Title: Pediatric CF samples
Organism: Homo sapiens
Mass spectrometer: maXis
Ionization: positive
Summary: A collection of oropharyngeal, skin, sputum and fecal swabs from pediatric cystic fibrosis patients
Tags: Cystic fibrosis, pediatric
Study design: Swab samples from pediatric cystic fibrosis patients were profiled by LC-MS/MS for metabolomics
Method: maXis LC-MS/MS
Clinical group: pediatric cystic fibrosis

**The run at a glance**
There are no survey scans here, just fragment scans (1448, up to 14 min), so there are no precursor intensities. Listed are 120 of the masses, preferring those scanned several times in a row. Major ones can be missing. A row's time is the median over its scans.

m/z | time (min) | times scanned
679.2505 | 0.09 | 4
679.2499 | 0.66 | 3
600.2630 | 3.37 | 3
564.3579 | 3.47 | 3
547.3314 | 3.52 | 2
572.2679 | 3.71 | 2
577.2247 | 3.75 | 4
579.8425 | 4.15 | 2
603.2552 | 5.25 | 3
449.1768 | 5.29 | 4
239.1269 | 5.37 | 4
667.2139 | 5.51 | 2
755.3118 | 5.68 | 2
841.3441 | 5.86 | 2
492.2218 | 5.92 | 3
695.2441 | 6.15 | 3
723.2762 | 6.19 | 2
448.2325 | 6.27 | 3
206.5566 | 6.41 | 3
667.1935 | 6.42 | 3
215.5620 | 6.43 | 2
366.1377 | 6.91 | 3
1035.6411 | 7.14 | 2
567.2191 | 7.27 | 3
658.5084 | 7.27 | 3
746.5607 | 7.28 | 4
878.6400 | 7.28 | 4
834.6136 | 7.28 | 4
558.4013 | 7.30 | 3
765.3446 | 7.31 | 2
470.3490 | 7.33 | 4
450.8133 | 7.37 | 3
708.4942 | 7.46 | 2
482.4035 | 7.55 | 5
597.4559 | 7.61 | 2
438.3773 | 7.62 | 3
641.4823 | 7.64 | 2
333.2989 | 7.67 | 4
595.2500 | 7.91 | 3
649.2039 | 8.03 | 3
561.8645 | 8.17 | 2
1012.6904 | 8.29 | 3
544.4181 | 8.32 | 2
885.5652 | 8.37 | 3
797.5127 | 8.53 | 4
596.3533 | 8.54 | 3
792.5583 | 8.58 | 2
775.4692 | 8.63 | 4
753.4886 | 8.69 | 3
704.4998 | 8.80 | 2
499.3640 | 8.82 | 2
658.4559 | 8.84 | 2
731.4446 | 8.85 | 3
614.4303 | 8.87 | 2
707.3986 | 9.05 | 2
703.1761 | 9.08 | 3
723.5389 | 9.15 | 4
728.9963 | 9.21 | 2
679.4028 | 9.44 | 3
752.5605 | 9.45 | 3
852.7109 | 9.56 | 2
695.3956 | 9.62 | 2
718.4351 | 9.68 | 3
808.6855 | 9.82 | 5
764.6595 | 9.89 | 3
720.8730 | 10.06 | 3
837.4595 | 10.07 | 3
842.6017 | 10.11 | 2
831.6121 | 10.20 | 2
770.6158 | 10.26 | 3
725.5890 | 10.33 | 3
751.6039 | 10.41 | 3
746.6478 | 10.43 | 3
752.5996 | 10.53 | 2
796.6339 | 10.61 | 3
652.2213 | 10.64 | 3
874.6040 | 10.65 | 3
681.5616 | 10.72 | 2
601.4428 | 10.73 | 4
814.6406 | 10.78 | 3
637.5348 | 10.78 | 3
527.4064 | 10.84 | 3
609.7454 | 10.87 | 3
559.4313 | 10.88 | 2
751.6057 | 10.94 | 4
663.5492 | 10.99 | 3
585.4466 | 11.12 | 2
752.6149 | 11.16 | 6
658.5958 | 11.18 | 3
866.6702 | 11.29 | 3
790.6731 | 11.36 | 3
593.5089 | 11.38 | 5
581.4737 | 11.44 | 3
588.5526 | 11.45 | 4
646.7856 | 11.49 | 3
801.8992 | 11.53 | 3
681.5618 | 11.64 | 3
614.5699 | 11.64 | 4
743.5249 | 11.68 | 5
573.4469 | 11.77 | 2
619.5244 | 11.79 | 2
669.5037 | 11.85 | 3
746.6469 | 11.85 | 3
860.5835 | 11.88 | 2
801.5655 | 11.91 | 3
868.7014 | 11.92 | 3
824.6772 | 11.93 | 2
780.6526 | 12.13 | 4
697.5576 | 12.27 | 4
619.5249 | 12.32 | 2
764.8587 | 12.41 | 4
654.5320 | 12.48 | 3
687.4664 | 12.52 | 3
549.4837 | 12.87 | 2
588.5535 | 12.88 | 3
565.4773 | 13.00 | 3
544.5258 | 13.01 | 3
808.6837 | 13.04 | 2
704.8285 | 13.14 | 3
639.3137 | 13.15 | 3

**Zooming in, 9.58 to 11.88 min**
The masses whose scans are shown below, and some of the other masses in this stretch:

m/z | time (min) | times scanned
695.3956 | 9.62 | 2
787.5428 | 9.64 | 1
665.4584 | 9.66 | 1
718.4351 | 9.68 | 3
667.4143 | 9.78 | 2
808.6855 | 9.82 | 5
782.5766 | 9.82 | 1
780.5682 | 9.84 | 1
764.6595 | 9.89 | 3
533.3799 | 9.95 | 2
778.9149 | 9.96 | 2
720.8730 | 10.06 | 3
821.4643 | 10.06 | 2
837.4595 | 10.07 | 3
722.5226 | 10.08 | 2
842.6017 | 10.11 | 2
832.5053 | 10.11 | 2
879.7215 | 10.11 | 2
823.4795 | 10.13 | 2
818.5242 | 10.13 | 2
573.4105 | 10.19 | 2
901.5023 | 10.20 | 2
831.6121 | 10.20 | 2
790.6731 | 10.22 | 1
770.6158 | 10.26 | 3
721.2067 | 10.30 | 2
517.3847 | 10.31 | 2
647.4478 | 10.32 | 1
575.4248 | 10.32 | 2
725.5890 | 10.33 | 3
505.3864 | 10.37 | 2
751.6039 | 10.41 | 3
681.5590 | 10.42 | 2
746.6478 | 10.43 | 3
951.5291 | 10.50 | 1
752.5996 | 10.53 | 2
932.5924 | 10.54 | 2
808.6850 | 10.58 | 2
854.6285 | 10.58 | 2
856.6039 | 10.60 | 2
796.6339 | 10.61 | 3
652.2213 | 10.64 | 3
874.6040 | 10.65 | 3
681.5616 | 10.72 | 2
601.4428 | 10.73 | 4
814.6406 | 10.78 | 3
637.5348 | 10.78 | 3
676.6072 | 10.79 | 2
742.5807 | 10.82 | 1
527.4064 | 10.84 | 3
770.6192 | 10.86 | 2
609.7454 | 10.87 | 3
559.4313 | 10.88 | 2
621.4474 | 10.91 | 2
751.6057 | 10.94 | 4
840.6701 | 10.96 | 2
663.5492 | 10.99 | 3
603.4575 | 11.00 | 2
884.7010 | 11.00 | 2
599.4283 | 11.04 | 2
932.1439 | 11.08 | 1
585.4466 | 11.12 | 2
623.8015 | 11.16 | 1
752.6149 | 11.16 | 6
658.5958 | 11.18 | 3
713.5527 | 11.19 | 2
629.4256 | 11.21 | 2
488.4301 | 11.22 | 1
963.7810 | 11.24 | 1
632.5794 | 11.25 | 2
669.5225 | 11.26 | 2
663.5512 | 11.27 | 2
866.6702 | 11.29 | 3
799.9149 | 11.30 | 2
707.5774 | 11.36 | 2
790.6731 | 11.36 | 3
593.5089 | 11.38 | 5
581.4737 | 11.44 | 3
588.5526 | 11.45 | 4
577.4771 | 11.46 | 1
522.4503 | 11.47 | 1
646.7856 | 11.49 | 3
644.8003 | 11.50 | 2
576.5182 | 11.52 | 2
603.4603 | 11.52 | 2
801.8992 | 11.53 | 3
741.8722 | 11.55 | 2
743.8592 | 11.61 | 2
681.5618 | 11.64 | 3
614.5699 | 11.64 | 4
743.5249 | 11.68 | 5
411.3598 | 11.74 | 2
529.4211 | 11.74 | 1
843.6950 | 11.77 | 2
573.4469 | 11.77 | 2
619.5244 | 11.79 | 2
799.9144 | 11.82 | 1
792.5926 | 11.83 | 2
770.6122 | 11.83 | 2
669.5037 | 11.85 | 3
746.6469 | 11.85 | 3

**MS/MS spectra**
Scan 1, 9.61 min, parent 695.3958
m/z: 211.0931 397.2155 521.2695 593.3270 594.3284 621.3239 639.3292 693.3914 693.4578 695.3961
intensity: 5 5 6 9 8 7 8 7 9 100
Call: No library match. No formula scored well.

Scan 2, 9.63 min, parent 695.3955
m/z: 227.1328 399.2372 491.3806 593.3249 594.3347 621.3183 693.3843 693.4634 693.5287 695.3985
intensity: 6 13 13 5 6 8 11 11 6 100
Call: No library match. No formula scored well.

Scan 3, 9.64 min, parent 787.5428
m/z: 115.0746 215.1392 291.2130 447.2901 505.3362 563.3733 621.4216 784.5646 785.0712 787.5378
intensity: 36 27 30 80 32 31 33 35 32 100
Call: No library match. No formula scored well.

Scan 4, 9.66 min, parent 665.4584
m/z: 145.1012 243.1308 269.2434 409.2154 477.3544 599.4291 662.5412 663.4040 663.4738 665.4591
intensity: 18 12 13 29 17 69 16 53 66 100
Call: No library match. No formula scored well. By mass alone: 145.1012 C11H13+.

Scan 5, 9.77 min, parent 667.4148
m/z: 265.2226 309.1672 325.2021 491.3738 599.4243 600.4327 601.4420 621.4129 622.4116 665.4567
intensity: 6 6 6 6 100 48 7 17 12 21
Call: Ion formula probably C38H60NaO8+. A better scan would help confirm this.
Peaks: 491.3738: C30H51O5+; 621.4129: C37H58NaO6+ (CH2O2 lost)

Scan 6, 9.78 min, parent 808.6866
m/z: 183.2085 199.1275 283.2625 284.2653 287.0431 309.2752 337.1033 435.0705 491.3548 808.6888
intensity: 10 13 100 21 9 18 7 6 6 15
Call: [M+NH4]+ of C45H90O10; a weak lead is CCCCCCCCCCCCCCCC(=O)OCCOCCOCCOCCOCCOCCOCCOCCOCCCCCCCCCCCCC or something close to it. A better scan would help confirm this.
Peaks: 283.2625: C18H35O2+; 808.6888: C45H94NO10+ (precursor)

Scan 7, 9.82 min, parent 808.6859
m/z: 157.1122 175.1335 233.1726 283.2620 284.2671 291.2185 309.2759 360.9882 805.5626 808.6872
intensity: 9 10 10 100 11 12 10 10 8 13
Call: [M+NH4]+ of C45H90O10; a weak lead is CCCCCCCCCCCCCCCC(=O)OCCOCCOCCOCCOCCOCCOCCOCCOCCCCCCCCCCCCC or something close to it. A better scan would help confirm this.
Peaks: 283.2620: C18H35O2+; 291.2185: C18H29NO2+•; 808.6872: C45H94NO10+ (precursor)

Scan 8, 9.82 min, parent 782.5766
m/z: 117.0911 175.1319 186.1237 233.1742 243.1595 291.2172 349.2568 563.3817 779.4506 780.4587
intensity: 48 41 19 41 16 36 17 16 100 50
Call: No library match. No formula scored well. By mass alone: 117.0911 C6H13O2+.

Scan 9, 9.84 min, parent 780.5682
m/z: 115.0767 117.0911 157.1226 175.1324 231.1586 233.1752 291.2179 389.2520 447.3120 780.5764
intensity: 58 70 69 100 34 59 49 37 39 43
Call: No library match. No formula scored well. By mass alone: 157.1226 C9H17O2+, 117.0911 C6H13O2+.

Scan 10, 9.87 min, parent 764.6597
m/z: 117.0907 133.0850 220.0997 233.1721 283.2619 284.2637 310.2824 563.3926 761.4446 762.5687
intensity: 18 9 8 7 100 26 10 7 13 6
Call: Ion formula probably C43H90NO9+. A better scan would help confirm this.
Peaks: 117.0907: C6H13O2+; 283.2619: C18H35O2+
Ranked candidates for C43H86O9 [M+NH4]+: CCCCCCCCCCCCCCCC(=O)OCCOCCOCCOCCOCCOCCOCCOCCCCCCCCCCCCC (34%); not listed (66%)

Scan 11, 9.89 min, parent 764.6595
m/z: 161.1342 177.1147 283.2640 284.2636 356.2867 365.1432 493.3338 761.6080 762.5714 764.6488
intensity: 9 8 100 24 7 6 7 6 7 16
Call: Ion formula probably C43H90NO9+. A better scan would help confirm this.

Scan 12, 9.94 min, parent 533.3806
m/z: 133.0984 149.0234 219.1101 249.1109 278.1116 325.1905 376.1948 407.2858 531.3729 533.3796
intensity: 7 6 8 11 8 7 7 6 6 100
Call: Ion formula probably C30H54NaO6+. Another ion of the same compound would help confirm this.

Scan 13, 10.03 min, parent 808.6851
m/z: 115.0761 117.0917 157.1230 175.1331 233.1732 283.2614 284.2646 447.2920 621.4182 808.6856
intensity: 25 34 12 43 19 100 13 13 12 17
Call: [M+NH4]+ of C45H90O10; a weak lead is CCCCCCCCCCCCCCCC(=O)OCCOCCOCCOCCOCCOCCOCCOCCOCCCCCCCCCCCCC or something close to it. A better scan would help confirm this.
Peaks: 175.1331: C9H19O3+; 233.1732: C12H25O4+; 283.2614: C18H35O2+; 808.6856: C45H94NO10+ (precursor)

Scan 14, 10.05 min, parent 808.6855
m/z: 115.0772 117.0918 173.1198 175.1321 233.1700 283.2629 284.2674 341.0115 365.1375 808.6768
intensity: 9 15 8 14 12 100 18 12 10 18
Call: [M+NH4]+ of C45H90O10; a weak lead is CCCCCCCCCCCCCCCC(=O)OCCOCCOCCOCCOCCOCCOCCOCCOCCCCCCCCCCCCC or something close to it. A better scan would help confirm this.
Peaks: 175.1321: C9H19O3+; 283.2629: C18H35O2+; 808.6768: C45H94NO10+ (precursor)

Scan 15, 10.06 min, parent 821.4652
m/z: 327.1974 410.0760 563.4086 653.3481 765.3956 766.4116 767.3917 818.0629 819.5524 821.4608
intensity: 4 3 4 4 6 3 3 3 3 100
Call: Ion formula probably C42H70NaO14+. A better scan would help confirm this.

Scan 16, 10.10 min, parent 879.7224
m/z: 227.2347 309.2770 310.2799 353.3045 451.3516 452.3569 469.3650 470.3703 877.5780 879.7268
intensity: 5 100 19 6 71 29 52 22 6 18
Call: Ion formula probably C58H96NaO4+. Another ion of the same compound would help confirm this.
Peaks: 353.3045: C22H41O3+; 451.3516: C29H48NaO2+; 879.7268: C58H96NaO4+ (precursor)

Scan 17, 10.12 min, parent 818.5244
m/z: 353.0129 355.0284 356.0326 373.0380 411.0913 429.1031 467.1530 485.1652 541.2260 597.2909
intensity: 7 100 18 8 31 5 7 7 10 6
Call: Ion formula probably C42H76NO14+. Another ion of the same compound would help confirm this.
Peaks: 353.0129: C14H9O11+; 355.0284: C14H11O11+; 373.0380: C14H13O12+; 411.0913: C18H19O11+; 429.1031: C18H21O12+

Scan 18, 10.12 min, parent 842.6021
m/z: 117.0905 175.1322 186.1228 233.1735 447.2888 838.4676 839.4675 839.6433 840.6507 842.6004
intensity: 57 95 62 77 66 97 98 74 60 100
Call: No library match. No formula scored well.

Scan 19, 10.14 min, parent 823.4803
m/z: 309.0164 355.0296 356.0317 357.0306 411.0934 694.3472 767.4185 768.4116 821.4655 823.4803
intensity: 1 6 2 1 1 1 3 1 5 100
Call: Ion formula probably C42H72NaO14+. A better scan would help confirm this.

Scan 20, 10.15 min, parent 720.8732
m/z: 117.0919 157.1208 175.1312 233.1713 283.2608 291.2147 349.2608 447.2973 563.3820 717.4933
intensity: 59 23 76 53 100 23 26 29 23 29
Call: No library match. No formula scored well.

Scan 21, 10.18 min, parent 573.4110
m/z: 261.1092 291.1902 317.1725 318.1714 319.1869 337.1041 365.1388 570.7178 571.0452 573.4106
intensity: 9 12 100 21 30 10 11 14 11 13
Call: Ion formula probably C33H58NaO6+. A better scan would help confirm this.
Peaks: 261.1092: C13H18NaO4+; 317.1725: C17H26NaO4+; 319.1869: C17H28NaO4+; 573.4106: C33H58NaO6+ (precursor)

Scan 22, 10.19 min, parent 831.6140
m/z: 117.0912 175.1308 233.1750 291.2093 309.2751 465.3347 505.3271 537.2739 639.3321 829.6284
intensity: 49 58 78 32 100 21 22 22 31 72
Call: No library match. No formula scored well. By mass alone: 117.0912 C6H13O2+.

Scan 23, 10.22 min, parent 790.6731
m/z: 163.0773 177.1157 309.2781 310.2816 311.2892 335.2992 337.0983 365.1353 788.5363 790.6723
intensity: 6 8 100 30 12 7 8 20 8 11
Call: Ion formula probably C45H92NO9+. A better scan would help confirm this.
Peaks: 309.2781: C20H37O2+; 790.6723: C45H92NO9+ (precursor)

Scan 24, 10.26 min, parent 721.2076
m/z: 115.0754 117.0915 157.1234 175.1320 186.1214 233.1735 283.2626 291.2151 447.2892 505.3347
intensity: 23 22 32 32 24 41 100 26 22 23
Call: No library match. No formula scored well. By mass alone: 117.0915 C6H13O2+, 115.0754 C6H11O2+.

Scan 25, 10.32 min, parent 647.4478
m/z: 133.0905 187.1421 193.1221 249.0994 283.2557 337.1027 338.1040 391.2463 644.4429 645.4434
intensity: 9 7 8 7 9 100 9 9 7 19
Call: Ion formula probably C36H64NaO8+. The call may need more than this one scan.

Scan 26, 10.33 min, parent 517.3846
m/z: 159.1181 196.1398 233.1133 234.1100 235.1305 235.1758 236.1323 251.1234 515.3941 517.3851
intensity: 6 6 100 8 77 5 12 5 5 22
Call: Ion formula probably C30H54NaO5+. Another ion of the same compound would help confirm this.
Peaks: 233.1133: C12H18NaO3+; 235.1305: C12H20NaO3+; 251.1234: C12H20NaO4+; 517.3851: C30H54NaO5+ (precursor)

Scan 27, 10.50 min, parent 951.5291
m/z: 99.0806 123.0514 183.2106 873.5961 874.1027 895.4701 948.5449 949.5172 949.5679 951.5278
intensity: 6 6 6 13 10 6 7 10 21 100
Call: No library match. No formula scored well. Precursor loses C4H8 to 895.4701. By mass alone: 99.0806 C6H11O+.

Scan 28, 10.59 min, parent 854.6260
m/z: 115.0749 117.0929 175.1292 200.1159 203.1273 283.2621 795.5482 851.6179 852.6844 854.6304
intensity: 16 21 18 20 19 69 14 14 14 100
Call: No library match. No formula scored well.

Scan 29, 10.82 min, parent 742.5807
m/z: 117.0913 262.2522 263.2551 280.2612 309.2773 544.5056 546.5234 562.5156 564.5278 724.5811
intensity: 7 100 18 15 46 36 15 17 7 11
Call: Likely formula C42H79NO9 ([M+H]+, ion C42H80NO9+). Class: Sphingolipids.
Peaks: 117.0913: C6H13O2+; 262.2522: C18H32N+; 309.2773: C20H37O2+; 544.5056: C36H66NO2+; 546.5234: C36H68NO2+; 562.5156: C36H68NO3+

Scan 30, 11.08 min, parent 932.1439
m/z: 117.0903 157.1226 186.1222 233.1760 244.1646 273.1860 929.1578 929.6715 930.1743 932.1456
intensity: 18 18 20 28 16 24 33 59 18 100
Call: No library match. No formula scored well. By mass alone: 157.1226 C9H17O2+.

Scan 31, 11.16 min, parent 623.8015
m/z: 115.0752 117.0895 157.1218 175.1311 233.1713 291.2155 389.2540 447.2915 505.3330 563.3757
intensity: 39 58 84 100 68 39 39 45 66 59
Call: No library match. No formula scored well. By mass alone: 157.1218 C9H17O2+, 115.0752 C6H11O2+.

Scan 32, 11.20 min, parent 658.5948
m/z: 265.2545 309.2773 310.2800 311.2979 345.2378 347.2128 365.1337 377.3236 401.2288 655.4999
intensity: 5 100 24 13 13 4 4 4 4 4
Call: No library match. Tentative formulas, best first: C39H80NO6+, score 0.15.

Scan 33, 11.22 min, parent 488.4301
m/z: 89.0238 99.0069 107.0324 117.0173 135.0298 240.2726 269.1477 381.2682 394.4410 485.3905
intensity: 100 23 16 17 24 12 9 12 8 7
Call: Likely formula C28H54O5 ([M+NH4]+, ion C28H58NO5+). Another ion of the same compound would help confirm this.
Peaks: 89.0238: C3H5O3+; 99.0069: C4H3O3+; 117.0173: C4H5O4+

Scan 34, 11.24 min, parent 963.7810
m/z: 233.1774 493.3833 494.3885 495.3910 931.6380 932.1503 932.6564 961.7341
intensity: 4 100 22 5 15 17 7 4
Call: Comes out with scan 33, and the two masses fit one molecule, C28H54O5, as [M+NH4]+ there and [2M+Na]+ here. That would make the ion C56H108NaO10+.

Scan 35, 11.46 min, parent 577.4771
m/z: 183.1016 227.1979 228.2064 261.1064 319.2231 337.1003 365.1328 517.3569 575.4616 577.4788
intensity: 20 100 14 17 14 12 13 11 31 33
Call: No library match. No formula scored well.

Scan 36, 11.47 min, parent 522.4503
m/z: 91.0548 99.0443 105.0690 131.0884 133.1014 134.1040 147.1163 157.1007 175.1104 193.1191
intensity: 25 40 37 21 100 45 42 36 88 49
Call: Ion formula probably C32H60NO4+. A better scan would help confirm this.
Peaks: 91.0548: C7H7+; 99.0443: C5H7O2+; 105.0690: C8H9+; 133.1014: C10H13+; 147.1163: C11H15+; 157.1007: C12H13+; 175.1104: C12H15O+

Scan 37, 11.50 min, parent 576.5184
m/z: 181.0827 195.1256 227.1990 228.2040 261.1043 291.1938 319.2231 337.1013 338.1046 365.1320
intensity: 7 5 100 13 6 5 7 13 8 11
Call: Likely formula C33H66O6 ([M+NH4]+, ion C33H70NO6+). Class: Fatty Acyls.
Peaks: 227.1990: C14H27O2+
Ranked candidates for C33H66O6 [M+NH4]+: 2-[2-[2-(2-tridecoxyethoxy)ethoxy]ethoxy]ethyl dodecanoate, CCCCCCCCCCCCCOCCOCCOCCOCCOC(=O)CCCCCCCCCCC (51%); not listed (49%)

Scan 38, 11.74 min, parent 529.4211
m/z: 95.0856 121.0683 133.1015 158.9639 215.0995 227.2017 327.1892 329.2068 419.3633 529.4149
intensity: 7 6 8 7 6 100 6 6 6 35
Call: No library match. No formula scored well. By mass alone: 133.1015 C10H13+, 95.0856 C7H11+.

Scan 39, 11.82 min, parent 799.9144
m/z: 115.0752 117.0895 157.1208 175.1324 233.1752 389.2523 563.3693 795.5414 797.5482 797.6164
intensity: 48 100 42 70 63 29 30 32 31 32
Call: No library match. No formula scored well. By mass alone: 115.0752 C6H11O2+.

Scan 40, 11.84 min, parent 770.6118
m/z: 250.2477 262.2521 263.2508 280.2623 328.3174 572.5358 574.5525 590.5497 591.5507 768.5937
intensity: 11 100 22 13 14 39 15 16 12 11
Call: Lipid HexCer 38:2;O3 (C44H83NO9, [M+H]+); chains and positions are not fixed.
Peaks: 262.2521: C18H32N+; 280.2623: C18H34NO+; 574.5525: C38H72NO2+; 590.5497: C38H72NO3+; 591.5507: C42H71O+

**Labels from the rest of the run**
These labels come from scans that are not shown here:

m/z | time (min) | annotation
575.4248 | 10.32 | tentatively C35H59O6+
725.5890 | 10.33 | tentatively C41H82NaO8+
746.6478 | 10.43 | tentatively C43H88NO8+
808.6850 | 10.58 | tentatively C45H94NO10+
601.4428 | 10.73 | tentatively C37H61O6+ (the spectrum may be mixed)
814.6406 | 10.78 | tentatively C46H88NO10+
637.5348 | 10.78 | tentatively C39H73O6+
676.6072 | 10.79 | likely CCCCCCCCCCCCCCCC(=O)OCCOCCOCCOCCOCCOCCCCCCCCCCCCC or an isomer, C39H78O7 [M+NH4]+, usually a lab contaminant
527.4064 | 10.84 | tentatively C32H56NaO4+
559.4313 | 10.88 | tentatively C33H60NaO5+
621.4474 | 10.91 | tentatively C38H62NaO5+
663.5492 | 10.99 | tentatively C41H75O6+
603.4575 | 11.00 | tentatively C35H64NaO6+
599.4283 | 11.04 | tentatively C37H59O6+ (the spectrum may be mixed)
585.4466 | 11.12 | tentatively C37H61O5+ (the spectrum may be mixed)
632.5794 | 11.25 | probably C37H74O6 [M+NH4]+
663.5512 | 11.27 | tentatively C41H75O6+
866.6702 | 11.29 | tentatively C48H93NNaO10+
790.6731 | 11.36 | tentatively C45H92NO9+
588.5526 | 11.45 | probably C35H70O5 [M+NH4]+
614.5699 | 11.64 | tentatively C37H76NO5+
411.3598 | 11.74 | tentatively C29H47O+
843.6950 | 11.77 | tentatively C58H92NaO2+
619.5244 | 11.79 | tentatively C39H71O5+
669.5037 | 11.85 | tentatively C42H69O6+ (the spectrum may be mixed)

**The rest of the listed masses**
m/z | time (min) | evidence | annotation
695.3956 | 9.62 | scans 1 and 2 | unlabelled
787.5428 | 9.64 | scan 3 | unlabelled
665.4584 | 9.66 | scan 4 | unlabelled
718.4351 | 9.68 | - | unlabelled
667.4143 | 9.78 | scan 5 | tentatively C38H60NaO8+
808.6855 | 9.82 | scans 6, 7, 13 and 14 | tentatively CCCCCCCCCCCCCCCC(=O)OCCOCCOCCOCCOCCOCCOCCOCCOCCCCCCCCCCCCC or an isomer, C45H90O10 [M+NH4]+, usually a lab contaminant
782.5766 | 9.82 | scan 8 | unlabelled
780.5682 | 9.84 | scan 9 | unlabelled
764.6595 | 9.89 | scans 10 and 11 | tentatively C43H90NO9+
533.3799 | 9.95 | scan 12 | tentatively C30H54NaO6+
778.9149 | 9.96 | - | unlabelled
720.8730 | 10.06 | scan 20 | unlabelled
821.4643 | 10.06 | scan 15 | tentatively C42H70NaO14+
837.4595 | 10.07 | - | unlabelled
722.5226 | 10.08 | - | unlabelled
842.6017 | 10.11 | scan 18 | unlabelled
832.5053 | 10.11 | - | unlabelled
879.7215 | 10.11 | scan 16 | tentatively C58H96NaO4+
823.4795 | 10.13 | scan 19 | tentatively C42H72NaO14+
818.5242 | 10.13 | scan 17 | tentatively C42H76NO14+
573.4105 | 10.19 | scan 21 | tentatively C33H58NaO6+
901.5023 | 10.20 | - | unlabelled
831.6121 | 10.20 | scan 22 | unlabelled
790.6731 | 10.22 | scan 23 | tentatively C45H92NO9+
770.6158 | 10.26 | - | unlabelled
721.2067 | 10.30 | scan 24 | unlabelled
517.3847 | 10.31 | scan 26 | tentatively C30H54NaO5+
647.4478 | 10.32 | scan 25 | tentatively C36H64NaO8+
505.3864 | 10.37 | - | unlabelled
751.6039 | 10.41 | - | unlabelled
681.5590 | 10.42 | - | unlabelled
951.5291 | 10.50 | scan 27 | unlabelled
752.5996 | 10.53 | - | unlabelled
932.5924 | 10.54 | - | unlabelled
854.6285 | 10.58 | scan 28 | unlabelled
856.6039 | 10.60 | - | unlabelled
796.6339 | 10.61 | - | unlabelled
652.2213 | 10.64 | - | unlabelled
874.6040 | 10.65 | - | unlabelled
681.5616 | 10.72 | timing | probably [M+Na]+ of the molecule that gives 676.6072 (C39H78O7), usually a lab contaminant
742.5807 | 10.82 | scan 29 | probably C42H79NO9 [M+H]+
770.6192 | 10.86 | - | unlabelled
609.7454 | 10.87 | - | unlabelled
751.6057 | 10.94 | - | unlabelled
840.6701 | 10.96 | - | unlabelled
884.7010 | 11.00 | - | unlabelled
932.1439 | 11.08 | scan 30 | unlabelled
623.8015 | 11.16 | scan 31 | unlabelled
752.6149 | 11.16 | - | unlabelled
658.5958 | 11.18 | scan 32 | unlabelled
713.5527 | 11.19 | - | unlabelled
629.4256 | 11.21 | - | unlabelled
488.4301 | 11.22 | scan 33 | probably C28H54O5 [M+NH4]+
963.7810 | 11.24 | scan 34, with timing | probably [2M+Na]+ of the molecule that gives 488.4301 (C28H54O5)
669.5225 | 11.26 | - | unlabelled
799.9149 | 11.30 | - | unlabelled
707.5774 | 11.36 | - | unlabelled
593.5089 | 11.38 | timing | probably [M+Na]+ of the molecule that gives 588.5526 (C35H70O5)
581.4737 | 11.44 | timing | probably [M+Na]+ of the molecule that gives 576.5182 (C33H66O6)
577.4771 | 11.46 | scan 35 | unlabelled
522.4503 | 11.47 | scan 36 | tentatively C32H60NO4+
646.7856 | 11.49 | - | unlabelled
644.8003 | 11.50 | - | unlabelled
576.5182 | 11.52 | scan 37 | probably C33H66O6 [M+NH4]+
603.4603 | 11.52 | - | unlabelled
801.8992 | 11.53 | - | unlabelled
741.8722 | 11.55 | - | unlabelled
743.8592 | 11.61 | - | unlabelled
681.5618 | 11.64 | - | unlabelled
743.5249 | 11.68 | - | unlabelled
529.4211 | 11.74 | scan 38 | unlabelled
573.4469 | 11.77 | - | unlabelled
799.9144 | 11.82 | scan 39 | unlabelled
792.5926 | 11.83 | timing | probably [M+Na]+ of the molecule that gives 770.6122 (HexCer 38:2;O3)
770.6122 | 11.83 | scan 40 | HexCer 38:2;O3, C44H83NO9 [M+H]+
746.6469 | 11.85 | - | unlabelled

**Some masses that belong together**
- At 10.79 min, 2 masses probably come from one molecule, likely CCCCCCCCCCCCCCCC(=O)OCCOCCOCCOCCOCCOCCCCCCCCCCCCC or an isomer (C39H78O7), usually a lab contaminant: 676.6072 [M+NH4]+ and 681.5616 [M+Na]+.
- At 11.22 min, 2 masses probably come from one molecule, C28H54O5: 488.4301 [M+NH4]+ and 963.7810 [2M+Na]+.
- At 11.45 min, 2 masses probably come from one molecule, C35H70O5: 588.5526 [M+NH4]+ and 593.5089 [M+Na]+.
- At 11.52 min, 2 masses probably come from one molecule, C33H66O6: 576.5182 [M+NH4]+ and 581.4737 [M+Na]+.
- At 11.83 min, 2 masses probably come from one molecule, HexCer 38:2;O3 (C44H83NO9): 770.6122 [M+H]+ and 792.5926 [M+Na]+.